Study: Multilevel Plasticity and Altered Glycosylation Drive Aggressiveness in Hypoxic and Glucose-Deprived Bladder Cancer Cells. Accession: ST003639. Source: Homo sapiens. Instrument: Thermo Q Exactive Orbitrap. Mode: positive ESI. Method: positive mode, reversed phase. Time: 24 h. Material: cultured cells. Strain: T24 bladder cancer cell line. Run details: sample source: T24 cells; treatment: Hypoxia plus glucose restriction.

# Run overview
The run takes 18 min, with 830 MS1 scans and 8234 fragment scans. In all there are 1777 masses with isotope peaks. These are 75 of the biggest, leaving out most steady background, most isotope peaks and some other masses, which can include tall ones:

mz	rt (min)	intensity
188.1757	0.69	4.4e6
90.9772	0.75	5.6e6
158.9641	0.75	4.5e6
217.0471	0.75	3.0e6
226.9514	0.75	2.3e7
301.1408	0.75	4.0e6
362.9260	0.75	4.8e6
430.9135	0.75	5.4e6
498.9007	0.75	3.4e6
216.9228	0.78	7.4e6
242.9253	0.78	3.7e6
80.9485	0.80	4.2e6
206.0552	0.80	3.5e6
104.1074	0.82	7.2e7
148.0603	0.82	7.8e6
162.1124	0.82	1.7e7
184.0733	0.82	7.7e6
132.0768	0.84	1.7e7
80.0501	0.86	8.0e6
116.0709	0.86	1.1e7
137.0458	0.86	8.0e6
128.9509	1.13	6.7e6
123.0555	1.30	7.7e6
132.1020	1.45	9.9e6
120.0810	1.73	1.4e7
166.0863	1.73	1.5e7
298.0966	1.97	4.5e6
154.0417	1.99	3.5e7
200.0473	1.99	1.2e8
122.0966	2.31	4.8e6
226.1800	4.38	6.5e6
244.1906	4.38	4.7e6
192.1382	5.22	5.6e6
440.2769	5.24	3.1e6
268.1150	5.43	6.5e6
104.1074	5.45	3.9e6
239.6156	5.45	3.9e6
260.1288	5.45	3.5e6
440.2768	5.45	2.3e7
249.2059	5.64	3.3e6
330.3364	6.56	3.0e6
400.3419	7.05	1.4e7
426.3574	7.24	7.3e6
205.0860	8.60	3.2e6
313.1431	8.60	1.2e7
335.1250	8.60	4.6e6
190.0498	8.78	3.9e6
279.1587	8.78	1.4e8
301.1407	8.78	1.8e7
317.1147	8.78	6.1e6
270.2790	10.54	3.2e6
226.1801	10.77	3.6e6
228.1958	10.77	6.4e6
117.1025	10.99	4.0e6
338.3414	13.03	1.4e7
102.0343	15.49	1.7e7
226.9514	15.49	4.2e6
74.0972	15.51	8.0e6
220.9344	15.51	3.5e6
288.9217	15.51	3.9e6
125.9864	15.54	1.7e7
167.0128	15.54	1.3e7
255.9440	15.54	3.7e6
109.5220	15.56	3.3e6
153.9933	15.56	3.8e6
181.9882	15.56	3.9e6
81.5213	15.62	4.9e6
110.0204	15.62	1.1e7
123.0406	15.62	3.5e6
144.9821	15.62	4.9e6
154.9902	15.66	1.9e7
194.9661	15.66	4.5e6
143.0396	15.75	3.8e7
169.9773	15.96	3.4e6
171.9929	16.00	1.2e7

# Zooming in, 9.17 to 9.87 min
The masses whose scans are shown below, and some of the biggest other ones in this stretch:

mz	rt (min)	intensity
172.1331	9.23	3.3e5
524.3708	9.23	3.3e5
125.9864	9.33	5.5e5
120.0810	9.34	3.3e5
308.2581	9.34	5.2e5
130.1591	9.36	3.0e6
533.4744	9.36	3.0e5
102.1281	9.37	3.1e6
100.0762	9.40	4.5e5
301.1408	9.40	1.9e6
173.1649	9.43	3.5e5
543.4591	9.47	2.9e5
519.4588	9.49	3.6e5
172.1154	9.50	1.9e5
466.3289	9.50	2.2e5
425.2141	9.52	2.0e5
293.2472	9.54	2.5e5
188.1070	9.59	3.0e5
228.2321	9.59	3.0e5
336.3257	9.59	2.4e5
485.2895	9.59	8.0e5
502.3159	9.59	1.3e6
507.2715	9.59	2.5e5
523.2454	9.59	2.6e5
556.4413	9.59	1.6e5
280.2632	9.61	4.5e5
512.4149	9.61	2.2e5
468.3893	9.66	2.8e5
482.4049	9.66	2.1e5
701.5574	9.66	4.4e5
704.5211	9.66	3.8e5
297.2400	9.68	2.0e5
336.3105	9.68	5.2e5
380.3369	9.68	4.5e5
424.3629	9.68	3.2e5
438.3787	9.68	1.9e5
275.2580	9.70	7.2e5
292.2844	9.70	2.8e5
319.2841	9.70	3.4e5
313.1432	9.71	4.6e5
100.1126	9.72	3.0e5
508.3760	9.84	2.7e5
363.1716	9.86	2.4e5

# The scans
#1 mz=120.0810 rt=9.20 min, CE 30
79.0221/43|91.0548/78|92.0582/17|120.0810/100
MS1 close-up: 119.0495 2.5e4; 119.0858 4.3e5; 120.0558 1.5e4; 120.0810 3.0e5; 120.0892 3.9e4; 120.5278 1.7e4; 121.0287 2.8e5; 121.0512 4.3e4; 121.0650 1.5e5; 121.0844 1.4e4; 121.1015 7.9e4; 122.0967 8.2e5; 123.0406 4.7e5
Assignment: Tentative composition C8H10N+. May be an in-source fragment.
Peak formulas, by exact mass: 91.0548 C7H7+ | 120.0810 C8H10N+ (precursor)

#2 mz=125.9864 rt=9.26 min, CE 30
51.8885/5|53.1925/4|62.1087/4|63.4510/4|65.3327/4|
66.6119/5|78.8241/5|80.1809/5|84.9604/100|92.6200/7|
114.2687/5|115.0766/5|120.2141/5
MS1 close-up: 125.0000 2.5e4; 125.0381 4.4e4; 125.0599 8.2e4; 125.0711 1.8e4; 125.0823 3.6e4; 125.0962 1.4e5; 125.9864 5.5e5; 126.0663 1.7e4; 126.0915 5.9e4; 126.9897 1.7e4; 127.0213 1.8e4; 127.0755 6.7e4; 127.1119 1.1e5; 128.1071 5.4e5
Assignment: Reads as inorganic or metal-containing ion. This scan alone may not settle the call.

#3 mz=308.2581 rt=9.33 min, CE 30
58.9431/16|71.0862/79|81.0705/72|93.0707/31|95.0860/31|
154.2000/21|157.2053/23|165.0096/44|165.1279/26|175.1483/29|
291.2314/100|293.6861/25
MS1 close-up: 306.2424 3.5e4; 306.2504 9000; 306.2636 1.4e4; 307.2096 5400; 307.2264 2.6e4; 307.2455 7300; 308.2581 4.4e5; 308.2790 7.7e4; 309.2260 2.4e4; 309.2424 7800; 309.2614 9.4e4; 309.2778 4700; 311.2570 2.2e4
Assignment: The ion is C19H34NO2+.
Peak formulas, by exact mass: 71.0862 C5H11+ | 81.0705 C6H9+ | 93.0707 C7H9+ | 95.0860 C7H11+ | 165.1279 C11H17O+ | 175.1483 C13H19+

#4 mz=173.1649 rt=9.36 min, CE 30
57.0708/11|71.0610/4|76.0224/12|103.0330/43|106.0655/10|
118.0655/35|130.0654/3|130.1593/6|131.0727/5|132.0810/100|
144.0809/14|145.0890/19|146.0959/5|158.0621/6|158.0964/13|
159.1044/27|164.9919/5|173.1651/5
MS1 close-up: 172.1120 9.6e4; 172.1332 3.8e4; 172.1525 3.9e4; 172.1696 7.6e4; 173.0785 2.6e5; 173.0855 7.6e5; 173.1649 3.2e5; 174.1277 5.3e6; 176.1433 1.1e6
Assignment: Small ions: 130.1593 C8H20N+, 57.0708 C4H9+. Formula: undetermined. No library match. The spectrum may be mixed.

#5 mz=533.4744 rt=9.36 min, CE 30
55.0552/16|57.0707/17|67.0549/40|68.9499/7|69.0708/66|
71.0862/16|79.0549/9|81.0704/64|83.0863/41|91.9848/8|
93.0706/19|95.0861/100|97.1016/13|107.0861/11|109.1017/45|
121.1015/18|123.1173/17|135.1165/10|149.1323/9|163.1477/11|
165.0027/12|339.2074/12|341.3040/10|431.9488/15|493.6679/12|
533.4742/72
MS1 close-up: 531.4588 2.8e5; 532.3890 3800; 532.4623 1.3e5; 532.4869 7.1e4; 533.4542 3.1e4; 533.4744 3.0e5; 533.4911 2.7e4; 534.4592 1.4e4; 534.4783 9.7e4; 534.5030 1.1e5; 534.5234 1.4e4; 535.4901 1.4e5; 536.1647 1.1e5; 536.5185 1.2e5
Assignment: Small ions: 123.1173 C9H15+, 121.1015 C9H13+, 109.1017 C8H13+, 107.0861 C8H11+, 97.1016 C7H13+, 95.0861 C7H11+, 93.0706 C7H9+, 83.0863 C6H11+, 81.0704 C6H9+, 79.0549 C6H7+, 71.0862 C5H11+, 69.0708 C5H9+, 67.0549 C5H7+, 57.0707 C4H9+. Tentative formulas, best first: C35H65OS+, score 0.42. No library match.

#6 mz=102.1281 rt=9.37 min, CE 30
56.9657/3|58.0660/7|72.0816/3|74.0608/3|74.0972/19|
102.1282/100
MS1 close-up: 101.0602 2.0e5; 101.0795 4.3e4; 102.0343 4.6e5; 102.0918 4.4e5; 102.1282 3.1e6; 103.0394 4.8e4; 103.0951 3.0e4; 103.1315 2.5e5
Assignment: Tentatively Triethylamine, CCN(CC)CC (C6H15N, [M+H]+). Likely class: Organonitrogen compounds.
Peak formulas, by exact mass: 58.0660 C3H8N+ | 72.0816 C4H10N+ | 74.0972 C4H12N+ | 102.1282 C6H16N+ (precursor)
Chance of each structure for C6H15N [M+H]+: Triethylamine, CCN(CC)CC, p=0.69 | hexylamine, CCCCCCN, p=0.05 | none of these, p=0.26

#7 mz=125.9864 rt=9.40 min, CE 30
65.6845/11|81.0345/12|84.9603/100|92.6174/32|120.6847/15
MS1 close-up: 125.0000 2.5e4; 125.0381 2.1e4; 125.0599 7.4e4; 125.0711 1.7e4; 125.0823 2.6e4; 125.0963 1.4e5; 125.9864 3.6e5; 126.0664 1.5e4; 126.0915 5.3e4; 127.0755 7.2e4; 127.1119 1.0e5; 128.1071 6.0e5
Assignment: Reads as inorganic or metal-containing ion.

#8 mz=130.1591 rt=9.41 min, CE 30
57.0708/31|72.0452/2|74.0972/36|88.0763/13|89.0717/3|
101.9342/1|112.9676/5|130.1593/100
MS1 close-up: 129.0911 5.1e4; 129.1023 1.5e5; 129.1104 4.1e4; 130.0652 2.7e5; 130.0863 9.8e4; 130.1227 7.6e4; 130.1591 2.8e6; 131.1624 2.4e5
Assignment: The ion is C8H20N+. Likely class: Organonitrogen compounds.
Peak formulas, by exact mass: 57.0708 C4H9+ | 74.0972 C4H12N+ | 130.1593 C8H20N+ (precursor)

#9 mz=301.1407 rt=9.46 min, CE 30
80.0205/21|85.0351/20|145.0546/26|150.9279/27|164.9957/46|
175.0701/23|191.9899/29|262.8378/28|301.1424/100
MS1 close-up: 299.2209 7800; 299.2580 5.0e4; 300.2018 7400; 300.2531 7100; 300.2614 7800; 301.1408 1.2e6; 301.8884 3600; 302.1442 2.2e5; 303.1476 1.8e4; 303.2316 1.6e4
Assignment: Tentative composition C16H22NaO4+. Some main peaks are unassigned, so the spectrum may be mixed.

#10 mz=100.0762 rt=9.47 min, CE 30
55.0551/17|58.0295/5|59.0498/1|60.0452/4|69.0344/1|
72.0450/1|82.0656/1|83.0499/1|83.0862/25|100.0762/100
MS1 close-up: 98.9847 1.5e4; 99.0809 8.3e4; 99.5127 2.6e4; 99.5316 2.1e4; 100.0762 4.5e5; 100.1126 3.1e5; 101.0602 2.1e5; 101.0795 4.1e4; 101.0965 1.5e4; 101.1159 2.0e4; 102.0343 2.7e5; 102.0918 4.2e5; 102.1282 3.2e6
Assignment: Tentative composition C5H10NO+.
Peak formulas, by exact mass: 55.0551 C4H7+ | 58.0295 C2H4NO+ | 60.0452 C2H6NO+ | 69.0344 C4H5O+ | 72.0450 C3H6NO+ | 82.0656 C5H8N+ | 100.0762 C5H10NO+ (precursor)
Chance of each structure for C5H9NO [M+H]+: alpha-Valerolactam, CCCC1NC1=O, p=0.10 | none of these, p=0.90

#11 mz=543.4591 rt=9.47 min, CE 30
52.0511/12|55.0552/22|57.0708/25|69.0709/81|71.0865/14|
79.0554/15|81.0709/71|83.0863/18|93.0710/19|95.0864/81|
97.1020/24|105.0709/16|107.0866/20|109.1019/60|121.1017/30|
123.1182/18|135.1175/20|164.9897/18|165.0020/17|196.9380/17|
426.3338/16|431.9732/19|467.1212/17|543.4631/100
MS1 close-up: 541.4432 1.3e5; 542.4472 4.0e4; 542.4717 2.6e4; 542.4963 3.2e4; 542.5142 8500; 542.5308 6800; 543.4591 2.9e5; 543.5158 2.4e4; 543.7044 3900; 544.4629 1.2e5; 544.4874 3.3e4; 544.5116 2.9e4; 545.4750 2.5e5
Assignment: Small ions: 135.1175 C10H15+, 121.1017 C9H13+, 109.1019 C8H13+, 107.0866 C8H11+, 105.0709 C8H9+, 97.1020 C7H13+, 95.0864 C7H11+, 93.0710 C7H9+, 83.0863 C6H11+, 81.0709 C6H9+, 71.0865 C5H11+, 57.0708 C4H9+. Formula: undetermined. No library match.

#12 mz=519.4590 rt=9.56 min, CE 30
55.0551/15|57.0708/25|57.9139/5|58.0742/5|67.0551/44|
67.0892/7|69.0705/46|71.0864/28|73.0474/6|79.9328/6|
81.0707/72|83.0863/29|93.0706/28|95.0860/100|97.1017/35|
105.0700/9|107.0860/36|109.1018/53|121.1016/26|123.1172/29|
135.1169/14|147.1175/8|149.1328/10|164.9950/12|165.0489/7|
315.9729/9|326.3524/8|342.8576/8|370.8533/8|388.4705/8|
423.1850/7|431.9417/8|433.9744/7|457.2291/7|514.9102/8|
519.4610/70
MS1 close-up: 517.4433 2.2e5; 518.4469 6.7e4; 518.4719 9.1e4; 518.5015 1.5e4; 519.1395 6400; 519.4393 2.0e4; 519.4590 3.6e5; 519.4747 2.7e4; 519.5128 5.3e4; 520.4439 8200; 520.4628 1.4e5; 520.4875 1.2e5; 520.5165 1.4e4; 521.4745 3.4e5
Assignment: Small ions: 149.1328 C11H17+, 147.1175 C11H15+, 135.1169 C10H15+, 123.1172 C9H15+, 121.1016 C9H13+, 109.1018 C8H13+, 107.0860 C8H11+, 105.0700 C8H9+, 97.1017 C7H13+, 95.0860 C7H11+, 93.0706 C7H9+, 83.0863 C6H11+, 81.0707 C6H9+, 71.0864 C5H11+, 69.0705 C5H9+, 67.0551 C5H7+, 57.0708 C4H9+, 55.0551 C4H7+. Tentative formulas, best first: C34H63OS+, score 0.17. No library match.

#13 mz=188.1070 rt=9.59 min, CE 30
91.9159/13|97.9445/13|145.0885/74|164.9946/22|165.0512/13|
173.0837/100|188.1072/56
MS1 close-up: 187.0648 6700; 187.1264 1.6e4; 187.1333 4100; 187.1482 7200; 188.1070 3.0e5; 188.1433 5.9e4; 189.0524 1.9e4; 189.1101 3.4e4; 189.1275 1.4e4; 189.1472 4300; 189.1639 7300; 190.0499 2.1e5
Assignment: The ion is C12H14NO+.
Peak formulas, by exact mass: 145.0885 C10H11N+• | 173.0837 C11H11NO+• | 188.1072 C12H14NO+ (precursor)

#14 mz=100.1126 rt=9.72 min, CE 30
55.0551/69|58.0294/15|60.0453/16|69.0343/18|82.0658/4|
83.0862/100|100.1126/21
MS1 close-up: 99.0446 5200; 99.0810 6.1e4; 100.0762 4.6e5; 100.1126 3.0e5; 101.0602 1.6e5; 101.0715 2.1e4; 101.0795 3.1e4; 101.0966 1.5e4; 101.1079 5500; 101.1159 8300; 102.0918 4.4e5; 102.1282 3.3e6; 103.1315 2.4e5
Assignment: The ion is C6H14N+. Likely class: Organonitrogen compounds.
Peak formulas, by exact mass: 55.0551 C4H7+ | 83.0862 C6H11+ | 100.1126 C6H14N+ (precursor)

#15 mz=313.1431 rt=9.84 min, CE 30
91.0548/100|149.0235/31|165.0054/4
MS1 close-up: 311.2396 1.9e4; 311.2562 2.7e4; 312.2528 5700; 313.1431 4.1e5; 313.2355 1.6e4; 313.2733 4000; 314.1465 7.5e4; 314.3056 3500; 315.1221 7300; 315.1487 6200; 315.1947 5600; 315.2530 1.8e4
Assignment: Tentatively Benzyl butyl phthalate, CCCCOC(=O)c1ccccc1C(=O)OCc1ccccc1 or a related isomer (C19H20O4, [M+H]+). Likely class: Benzene and substituted derivatives.
Peak formulas, by exact mass: 91.0548 C7H7+ | 149.0235 C8H5O3+

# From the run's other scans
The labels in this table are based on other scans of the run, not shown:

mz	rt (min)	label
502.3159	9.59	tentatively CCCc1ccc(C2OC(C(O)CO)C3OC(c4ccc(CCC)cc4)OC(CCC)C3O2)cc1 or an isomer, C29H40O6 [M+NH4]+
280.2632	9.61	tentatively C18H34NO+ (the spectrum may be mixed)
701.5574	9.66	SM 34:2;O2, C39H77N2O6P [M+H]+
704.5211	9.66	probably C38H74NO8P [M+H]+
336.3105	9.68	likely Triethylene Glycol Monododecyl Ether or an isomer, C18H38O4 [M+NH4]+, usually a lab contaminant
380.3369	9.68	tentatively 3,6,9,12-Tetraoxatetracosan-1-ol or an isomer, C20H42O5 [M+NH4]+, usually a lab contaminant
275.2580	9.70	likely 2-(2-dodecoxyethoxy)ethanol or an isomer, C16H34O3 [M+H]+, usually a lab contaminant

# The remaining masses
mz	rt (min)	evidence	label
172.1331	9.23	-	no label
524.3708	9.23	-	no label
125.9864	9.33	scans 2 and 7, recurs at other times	probably an inorganic or metal-containing ion (perhaps background, or a peak's tail)
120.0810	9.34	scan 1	tentatively C8H10N+
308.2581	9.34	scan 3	C19H34NO2+
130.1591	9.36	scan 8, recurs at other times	C8H20N+ (perhaps background, or a peak's tail)
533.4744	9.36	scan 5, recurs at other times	no label (perhaps background, or a peak's tail)
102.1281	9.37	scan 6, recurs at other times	tentatively Triethylamine, C6H15N [M+H]+, usually a lab contaminant (perhaps background, or a peak's tail)
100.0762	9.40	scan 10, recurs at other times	tentatively C5H10NO+ (perhaps background, or a peak's tail)
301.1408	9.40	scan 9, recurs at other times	tentatively C16H22NaO4+ (the spectrum may be mixed) (perhaps background, or a peak's tail)
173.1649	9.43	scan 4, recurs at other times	no label (perhaps background, or a peak's tail)
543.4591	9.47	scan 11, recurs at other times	no label (perhaps background, or a peak's tail)
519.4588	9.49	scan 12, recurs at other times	no label (perhaps background, or a peak's tail)
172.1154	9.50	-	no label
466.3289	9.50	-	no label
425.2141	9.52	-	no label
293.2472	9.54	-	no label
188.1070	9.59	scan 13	C12H14NO+
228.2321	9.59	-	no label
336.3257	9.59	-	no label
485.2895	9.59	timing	probably [M+H]+ of the molecule that gives 502.3159 (C29H40O6)
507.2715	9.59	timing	probably [M+Na]+ of the molecule that gives 502.3159 (C29H40O6)
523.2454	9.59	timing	probably [M+K]+ of the molecule that gives 502.3159 (C29H40O6)
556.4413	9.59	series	likely an ethoxylated polymer, in a series with steps of C2H4O
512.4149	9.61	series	likely an ethoxylated polymer, in a series with steps of C2H4O
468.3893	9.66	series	likely an ethoxylated polymer, in a series with steps of C2H4O
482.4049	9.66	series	likely an ethoxylated polymer, in a series with steps of C2H4O
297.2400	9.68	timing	probably [M+Na]+ of the molecule that gives 275.2580 (likely 2-(2-dodecoxyethoxy)ethanol or an isomer), usually a lab contaminant
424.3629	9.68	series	likely an ethoxylated polymer, in a series with steps of C2H4O
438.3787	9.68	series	likely an ethoxylated polymer, in a series with steps of C2H4O
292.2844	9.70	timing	probably [M+NH4]+ of the molecule that gives 275.2580 (likely 2-(2-dodecoxyethoxy)ethanol or an isomer), usually a lab contaminant
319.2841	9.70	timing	probably [M+H]+ of the molecule that gives 336.3105 (likely Triethylene Glycol Monododecyl Ether or an isomer), usually a lab contaminant
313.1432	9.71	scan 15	tentatively Benzyl butyl phthalate or an isomer, C19H20O4 [M+H]+, usually a lab contaminant
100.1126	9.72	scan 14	C6H14N+
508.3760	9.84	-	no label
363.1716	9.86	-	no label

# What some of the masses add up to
- At 9.59 min, 4 masses probably come from one molecule, tentatively CCCc1ccc(C2OC(C(O)CO)C3OC(c4ccc(CCC)cc4)OC(CCC)C3O2)cc1 or an isomer (C29H40O6): 502.3159 [M+NH4]+, 485.2895 [M+H]+, 507.2715 [M+Na]+ and 523.2454 [M+K]+.
- At 9.68 min, 2 masses probably come from one molecule, likely Triethylene Glycol Monododecyl Ether or an isomer (C18H38O4), usually a lab contaminant: 336.3105 [M+NH4]+ and 319.2841 [M+H]+.
- At 9.70 min, 3 masses probably come from one molecule, likely 2-(2-dodecoxyethoxy)ethanol or an isomer (C16H34O3), usually a lab contaminant: 275.2580 [M+H]+, 297.2400 [M+Na]+ and 292.2844 [M+NH4]+.